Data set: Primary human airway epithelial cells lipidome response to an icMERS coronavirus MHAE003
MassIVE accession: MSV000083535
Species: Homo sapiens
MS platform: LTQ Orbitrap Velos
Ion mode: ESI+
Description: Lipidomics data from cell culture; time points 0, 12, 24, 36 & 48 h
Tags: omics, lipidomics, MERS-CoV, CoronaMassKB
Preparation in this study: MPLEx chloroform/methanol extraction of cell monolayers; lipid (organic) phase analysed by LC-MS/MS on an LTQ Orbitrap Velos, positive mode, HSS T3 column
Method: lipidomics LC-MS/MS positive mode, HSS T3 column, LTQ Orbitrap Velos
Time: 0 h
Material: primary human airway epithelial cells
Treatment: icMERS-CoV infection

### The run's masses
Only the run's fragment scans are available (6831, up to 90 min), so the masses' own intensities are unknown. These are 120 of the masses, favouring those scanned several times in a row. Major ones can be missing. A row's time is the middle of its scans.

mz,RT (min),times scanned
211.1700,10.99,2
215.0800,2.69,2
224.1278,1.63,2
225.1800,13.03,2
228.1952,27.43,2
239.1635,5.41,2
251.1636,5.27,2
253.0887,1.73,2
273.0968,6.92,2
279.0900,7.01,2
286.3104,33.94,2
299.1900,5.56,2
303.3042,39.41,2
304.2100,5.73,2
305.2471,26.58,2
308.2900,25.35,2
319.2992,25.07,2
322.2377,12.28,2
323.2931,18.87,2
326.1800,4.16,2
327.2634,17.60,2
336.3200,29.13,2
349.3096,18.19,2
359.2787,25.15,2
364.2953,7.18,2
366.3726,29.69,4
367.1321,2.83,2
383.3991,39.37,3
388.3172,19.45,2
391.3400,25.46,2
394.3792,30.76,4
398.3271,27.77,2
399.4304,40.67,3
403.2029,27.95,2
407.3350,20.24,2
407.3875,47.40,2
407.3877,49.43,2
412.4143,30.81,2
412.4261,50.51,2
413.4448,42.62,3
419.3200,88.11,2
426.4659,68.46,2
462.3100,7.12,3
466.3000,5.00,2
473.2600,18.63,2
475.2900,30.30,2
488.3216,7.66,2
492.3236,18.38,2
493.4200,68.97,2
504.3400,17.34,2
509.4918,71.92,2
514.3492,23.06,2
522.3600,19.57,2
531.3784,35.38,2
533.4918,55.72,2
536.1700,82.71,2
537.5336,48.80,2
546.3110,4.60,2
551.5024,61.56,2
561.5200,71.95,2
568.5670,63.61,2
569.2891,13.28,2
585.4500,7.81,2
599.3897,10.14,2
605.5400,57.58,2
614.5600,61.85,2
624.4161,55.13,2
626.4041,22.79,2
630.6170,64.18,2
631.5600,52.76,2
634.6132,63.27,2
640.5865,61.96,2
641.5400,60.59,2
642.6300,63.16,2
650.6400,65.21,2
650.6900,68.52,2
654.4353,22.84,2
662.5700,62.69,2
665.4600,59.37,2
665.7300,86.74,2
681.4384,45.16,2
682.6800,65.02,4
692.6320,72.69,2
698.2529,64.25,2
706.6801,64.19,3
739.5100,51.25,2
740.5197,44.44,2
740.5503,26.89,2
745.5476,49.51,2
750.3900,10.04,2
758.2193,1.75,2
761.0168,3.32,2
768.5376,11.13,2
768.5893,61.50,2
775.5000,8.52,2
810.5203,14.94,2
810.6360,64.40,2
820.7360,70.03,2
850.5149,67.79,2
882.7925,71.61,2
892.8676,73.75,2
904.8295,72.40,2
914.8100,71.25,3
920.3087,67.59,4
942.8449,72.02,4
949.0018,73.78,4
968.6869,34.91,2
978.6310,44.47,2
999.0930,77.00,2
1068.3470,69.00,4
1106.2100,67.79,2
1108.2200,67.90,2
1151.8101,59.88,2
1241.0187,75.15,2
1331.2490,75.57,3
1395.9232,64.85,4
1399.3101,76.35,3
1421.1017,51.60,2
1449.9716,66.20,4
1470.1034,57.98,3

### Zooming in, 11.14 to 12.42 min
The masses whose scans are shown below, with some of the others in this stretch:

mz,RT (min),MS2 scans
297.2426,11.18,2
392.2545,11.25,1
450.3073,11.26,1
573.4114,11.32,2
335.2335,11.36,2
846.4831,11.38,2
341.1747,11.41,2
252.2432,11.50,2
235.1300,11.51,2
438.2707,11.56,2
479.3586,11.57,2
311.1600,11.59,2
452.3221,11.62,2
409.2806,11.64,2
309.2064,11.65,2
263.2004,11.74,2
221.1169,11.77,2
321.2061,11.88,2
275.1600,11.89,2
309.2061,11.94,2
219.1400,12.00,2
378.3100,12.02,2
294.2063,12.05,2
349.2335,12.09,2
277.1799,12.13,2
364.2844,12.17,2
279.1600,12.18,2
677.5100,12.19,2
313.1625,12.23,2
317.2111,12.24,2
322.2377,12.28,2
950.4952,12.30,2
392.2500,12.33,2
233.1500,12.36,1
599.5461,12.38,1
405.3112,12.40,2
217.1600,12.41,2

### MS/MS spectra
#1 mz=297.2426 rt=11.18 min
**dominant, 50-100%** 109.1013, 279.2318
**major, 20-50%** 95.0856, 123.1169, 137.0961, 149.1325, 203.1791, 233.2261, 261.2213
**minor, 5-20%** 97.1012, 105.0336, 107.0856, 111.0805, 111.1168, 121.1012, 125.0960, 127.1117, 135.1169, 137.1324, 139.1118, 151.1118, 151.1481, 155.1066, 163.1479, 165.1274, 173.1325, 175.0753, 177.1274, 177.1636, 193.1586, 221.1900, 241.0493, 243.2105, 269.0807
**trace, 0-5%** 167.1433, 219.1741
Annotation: Composition C18H33O3+; not identified further. Confidence 1.00.
Peaks: m/z 95.0856 C7H11+; m/z 97.1012 C7H13+; m/z 105.0336 C7H5O+; m/z 107.0856 C8H11+; m/z 109.1013 C8H13+; m/z 111.0805 C7H11O+; m/z 111.1168 C8H15+; m/z 121.1012 C9H13+; m/z 123.1169 C9H15+; m/z 125.0960 C8H13O+; m/z 127.1117 C8H15O+; m/z 135.1169 C10H15+; m/z 137.0961 C9H13O+; m/z 137.1324 C10H17+; m/z 139.1118 C9H15O+; m/z 149.1325 C11H17+; m/z 151.1118 C10H15O+; m/z 151.1481 C11H19+; m/z 155.1066 C9H15O2+; m/z 163.1479 C12H19+; m/z 165.1274 C11H17O+; m/z 167.1433 C11H19O+; m/z 177.1636 C13H21+; m/z 193.1586 C13H21O+; m/z 203.1791 C15H23+; m/z 219.1741 C15H23O+; m/z 221.1900 C15H25O+; m/z 233.2261 C17H29+; m/z 243.2105 C18H27+; m/z 261.2213 C18H29O+; m/z 279.2318 C18H31O2+

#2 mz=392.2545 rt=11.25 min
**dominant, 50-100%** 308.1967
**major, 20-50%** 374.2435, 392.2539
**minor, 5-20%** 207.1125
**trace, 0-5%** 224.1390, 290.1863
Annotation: Ion C21H34N3O4+, likely [M+H]+ of C21H33N3O4; structure open. Confidence 0.99. Class: Benzene and substituted derivatives.
Possible structures for C21H33N3O4 [M+H]+ (probability): CC(C)(C)C(=O)Nc1cc(NC(=O)C(C)(C)C)c(O)c(NC(=O)C(C)(C)C)c1 (in silico), p=0.04; CC(C)CC(=O)Nc1cc(NC(=O)CC(C)C)c(O)c(NC(=O)CC(C)C)c1 (in silico), p=0.04; CCCCC(=O)Nc1cc(NC(=O)CCCC)c(O)c(NC(=O)CCCC)c1 (in silico), p=0.03; other, p=0.89
Peaks: m/z 207.1125 C11H15N2O2+; m/z 308.1967 C16H26N3O3+; m/z 374.2435 C21H32N3O3+; m/z 392.2539 C21H34N3O4+ precursor

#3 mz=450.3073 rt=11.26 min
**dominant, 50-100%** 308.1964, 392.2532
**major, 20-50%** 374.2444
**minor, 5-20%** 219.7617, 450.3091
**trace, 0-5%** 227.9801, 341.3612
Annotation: No confident match or formula.

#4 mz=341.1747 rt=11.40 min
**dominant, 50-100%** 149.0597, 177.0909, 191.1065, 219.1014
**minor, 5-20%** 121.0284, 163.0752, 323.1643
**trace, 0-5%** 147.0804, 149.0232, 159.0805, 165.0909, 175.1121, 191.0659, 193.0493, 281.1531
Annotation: Composition C21H25O4+; not identified further. Confidence 1.00. Class: Organooxygen compounds.
Peaks: m/z 121.0284 C7H5O2+; m/z 149.0232 C8H5O3+; m/z 149.0597 C9H9O2+; m/z 163.0752 C10H11O2+; m/z 177.0909 C11H13O2+; m/z 191.1065 C12H15O2+; m/z 219.1014 C13H15O3+; m/z 323.1643 C21H23O3+

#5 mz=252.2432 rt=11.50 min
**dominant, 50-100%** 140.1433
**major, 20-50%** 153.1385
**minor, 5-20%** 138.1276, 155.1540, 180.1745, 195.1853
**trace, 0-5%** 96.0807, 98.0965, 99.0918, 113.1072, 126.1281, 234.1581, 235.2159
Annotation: Ion C15H30N3+, likely [M+H]+ of C15H29N3; structure open. Confidence 0.98.
Peaks: m/z 98.0965 C6H12N+; m/z 138.1276 C9H16N+; m/z 140.1433 C9H18N+; m/z 153.1385 C9H17N2+; m/z 155.1540 C9H19N2+; m/z 180.1745 C12H22N+; m/z 195.1853 C12H23N2+

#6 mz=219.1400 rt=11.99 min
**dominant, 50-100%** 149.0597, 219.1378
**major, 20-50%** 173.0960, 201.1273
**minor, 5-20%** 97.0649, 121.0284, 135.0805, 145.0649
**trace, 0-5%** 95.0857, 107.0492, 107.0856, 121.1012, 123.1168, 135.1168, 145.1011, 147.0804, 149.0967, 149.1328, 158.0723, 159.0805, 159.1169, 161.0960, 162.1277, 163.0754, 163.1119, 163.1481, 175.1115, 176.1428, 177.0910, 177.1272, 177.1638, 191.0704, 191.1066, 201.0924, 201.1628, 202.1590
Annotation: Ion C14H19O2+, likely [M+H]+ of C14H18O2; structure open. Confidence 0.75.
Peaks: m/z 97.0649 C6H9O+; m/z 121.0284 C7H5O2+; m/z 135.0805 C9H11O+; m/z 145.0649 C10H9O+; m/z 147.0804 C10H11O+; m/z 149.0597 C9H9O2+; m/z 173.0960 C12H13O+; m/z 177.0910 C11H13O2+; m/z 191.1066 C12H15O2+; m/z 201.1273 C14H17O+; m/z 219.1378 C14H19O2+ precursor

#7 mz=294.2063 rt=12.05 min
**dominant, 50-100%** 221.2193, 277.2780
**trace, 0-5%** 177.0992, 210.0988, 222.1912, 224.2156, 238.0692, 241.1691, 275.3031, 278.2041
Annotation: Composition C17H28NO3+; not identified further. A better scan would help confirm this. Some main peaks are unassigned, so the spectrum may be mixed.

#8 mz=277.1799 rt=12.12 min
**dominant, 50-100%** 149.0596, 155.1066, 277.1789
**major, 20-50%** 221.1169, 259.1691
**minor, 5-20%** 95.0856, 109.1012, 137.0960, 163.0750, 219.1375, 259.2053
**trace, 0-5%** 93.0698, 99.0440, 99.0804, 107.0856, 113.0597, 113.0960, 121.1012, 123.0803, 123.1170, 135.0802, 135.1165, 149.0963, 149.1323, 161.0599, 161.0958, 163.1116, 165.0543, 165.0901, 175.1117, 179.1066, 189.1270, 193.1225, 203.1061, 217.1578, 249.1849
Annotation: Composition C17H25O3+; not identified further. Confidence 0.97.
Peaks: m/z 93.0698 C7H9+; m/z 95.0856 C7H11+; m/z 99.0440 C5H7O2+; m/z 99.0804 C6H11O+; m/z 107.0856 C8H11+; m/z 109.1012 C8H13+; m/z 113.0597 C6H9O2+; m/z 113.0960 C7H13O+; m/z 121.1012 C9H13+; m/z 123.0803 C8H11O+; m/z 123.1170 C9H15+; m/z 135.0802 C9H11O+; m/z 135.1165 C10H15+; m/z 137.0960 C9H13O+; m/z 149.0596 C9H9O2+; m/z 149.0963 C10H13O+; m/z 149.1323 C11H17+; m/z 155.1066 C9H15O2+; m/z 161.0599 C10H9O2+; m/z 163.0750 C10H11O2+; m/z 165.0543 C9H9O3+; m/z 165.0901 C10H13O2+; m/z 175.1117 C12H15O+; m/z 179.1066 C11H15O2+; m/z 189.1270 C13H17O+; m/z 193.1225 C12H17O2+; m/z 203.1061 C13H15O2+; m/z 217.1578 C15H21O+; m/z 219.1375 C14H19O2+; m/z 221.1169 C13H17O3+; m/z 249.1849 C16H25O2+; m/z 259.1691 C17H23O2+; m/z 277.1789 C17H25O3+ precursor

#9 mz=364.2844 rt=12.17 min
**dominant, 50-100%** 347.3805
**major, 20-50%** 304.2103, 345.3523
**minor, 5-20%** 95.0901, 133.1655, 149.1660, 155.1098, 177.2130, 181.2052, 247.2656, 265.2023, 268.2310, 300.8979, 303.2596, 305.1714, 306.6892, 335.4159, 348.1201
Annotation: Ion formula probably C22H38NO3+. A better scan would help confirm this. Some main peaks are unassigned, so the spectrum may be mixed.

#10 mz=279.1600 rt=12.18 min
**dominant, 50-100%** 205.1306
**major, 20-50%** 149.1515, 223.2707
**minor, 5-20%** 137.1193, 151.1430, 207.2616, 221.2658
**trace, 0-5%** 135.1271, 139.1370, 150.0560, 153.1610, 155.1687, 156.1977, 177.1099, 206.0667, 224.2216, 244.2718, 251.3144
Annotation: Composition C16H23O4+; not identified further. A better scan would help confirm this. Some main peaks are unassigned, so the spectrum may be mixed.

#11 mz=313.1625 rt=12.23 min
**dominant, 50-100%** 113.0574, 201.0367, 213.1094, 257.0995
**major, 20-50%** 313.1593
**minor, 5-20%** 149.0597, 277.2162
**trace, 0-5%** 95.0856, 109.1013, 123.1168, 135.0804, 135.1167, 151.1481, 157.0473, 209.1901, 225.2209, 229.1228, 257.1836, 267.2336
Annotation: Ion C14H26NaO6+, likely [M+Na]+ of C14H26O6; structure open. Confidence 0.74.
Possible structures for C14H26O6 [M+Na]+ (probability): CC(C)(C)OC(=O)OCCCCOC(=O)OC(C)(C)C (in silico), p=0.14; other, p=0.86
Peaks: m/z 113.0574 C4H10NaO2+; m/z 149.0597 C9H9O2+; m/z 201.0367 C6H10NaO6+; m/z 213.1094 C9H18NaO4+; m/z 257.0995 C10H18NaO6+; m/z 313.1593 C14H26NaO6+ precursor

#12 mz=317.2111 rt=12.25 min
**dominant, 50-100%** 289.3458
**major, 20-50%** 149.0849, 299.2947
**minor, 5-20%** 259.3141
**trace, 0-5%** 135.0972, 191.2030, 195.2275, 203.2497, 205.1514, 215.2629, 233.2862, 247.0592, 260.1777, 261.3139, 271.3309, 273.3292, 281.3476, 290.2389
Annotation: Composition C20H29O3+; not identified further. A better scan would help confirm this. Some main peaks are unassigned, so the spectrum may be mixed.

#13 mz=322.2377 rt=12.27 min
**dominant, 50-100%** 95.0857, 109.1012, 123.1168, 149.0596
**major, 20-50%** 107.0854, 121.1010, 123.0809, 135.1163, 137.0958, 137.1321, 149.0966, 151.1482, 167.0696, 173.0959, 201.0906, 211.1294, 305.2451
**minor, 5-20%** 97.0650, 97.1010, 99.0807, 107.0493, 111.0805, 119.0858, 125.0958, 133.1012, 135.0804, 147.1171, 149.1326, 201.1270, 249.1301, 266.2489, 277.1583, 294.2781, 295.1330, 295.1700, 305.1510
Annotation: Ion formula probably C19H32NO3+. A better scan would help confirm this. Confidence 0.77.
Peaks: m/z 95.0857 C7H11+; m/z 97.0650 C6H9O+; m/z 97.1010 C7H13+; m/z 99.0807 C6H11O+; m/z 107.0493 C7H7O+; m/z 107.0854 C8H11+; m/z 109.1012 C8H13+; m/z 111.0805 C7H11O+; m/z 119.0858 C9H11+; m/z 121.1010 C9H13+; m/z 123.0809 C8H11O+; m/z 123.1168 C9H15+; m/z 125.0958 C8H13O+; m/z 133.1012 C10H13+; m/z 135.0804 C9H11O+; m/z 135.1163 C10H15+; m/z 137.0958 C9H13O+; m/z 137.1321 C10H17+; m/z 147.1171 C11H15+; m/z 149.0596 C9H9O2+; m/z 149.0966 C10H13O+; m/z 149.1326 C11H17+; m/z 151.1482 C11H19+; m/z 167.0696 C9H11O3+; m/z 173.0959 C12H13O+; m/z 266.2489 C17H32NO+

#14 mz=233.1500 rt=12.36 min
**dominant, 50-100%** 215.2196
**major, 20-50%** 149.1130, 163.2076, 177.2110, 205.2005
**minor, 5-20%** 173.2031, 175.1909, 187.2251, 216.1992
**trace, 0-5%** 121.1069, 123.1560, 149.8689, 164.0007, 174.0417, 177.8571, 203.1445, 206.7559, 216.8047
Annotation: Ion formula probably C13H22NaO2+. Another ion of the same compound would help confirm this. Some main peaks are unassigned, so the spectrum may be mixed.

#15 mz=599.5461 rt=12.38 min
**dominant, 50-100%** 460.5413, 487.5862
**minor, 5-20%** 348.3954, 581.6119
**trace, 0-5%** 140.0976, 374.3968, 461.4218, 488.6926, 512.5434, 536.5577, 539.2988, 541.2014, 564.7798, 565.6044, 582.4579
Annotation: Reads as inorganic or metal-containing ion. Confidence 0.65.

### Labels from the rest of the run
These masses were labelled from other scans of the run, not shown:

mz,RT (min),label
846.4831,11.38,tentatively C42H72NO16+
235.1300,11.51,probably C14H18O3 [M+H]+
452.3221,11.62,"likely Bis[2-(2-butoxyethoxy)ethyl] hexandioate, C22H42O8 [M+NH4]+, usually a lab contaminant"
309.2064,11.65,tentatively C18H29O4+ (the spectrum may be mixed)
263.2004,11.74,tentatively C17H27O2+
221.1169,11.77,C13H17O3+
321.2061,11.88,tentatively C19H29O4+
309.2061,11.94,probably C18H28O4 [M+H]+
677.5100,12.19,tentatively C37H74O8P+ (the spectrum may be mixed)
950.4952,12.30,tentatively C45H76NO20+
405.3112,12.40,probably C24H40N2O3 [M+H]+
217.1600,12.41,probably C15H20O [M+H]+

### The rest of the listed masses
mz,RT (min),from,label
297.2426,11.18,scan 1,C18H33O3+
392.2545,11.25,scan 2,probably C21H33N3O4 [M+H]+
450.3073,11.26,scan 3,unassigned
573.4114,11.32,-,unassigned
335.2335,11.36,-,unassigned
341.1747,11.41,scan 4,C21H25O4+
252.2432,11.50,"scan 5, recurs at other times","probably C15H29N3 [M+H]+ (perhaps background, or a peak's tail)"
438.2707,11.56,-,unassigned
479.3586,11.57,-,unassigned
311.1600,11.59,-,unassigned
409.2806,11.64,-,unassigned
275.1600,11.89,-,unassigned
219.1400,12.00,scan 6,probably C14H18O2 [M+H]+
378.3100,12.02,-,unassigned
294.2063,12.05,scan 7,probably C17H28NO3+ (the spectrum may be mixed)
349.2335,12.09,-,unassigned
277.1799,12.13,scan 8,C17H25O3+
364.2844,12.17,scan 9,tentatively C22H38NO3+ (the spectrum may be mixed)
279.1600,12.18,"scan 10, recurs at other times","probably C16H23O4+ (the spectrum may be mixed) (perhaps background, or a peak's tail)"
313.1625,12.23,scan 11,probably C14H26O6 [M+Na]+
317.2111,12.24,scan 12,probably C20H29O3+ (the spectrum may be mixed)
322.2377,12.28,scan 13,tentatively C19H32NO3+
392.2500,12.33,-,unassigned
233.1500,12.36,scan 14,tentatively C13H22NaO2+ (the spectrum may be mixed)
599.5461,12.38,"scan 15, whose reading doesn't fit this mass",unassigned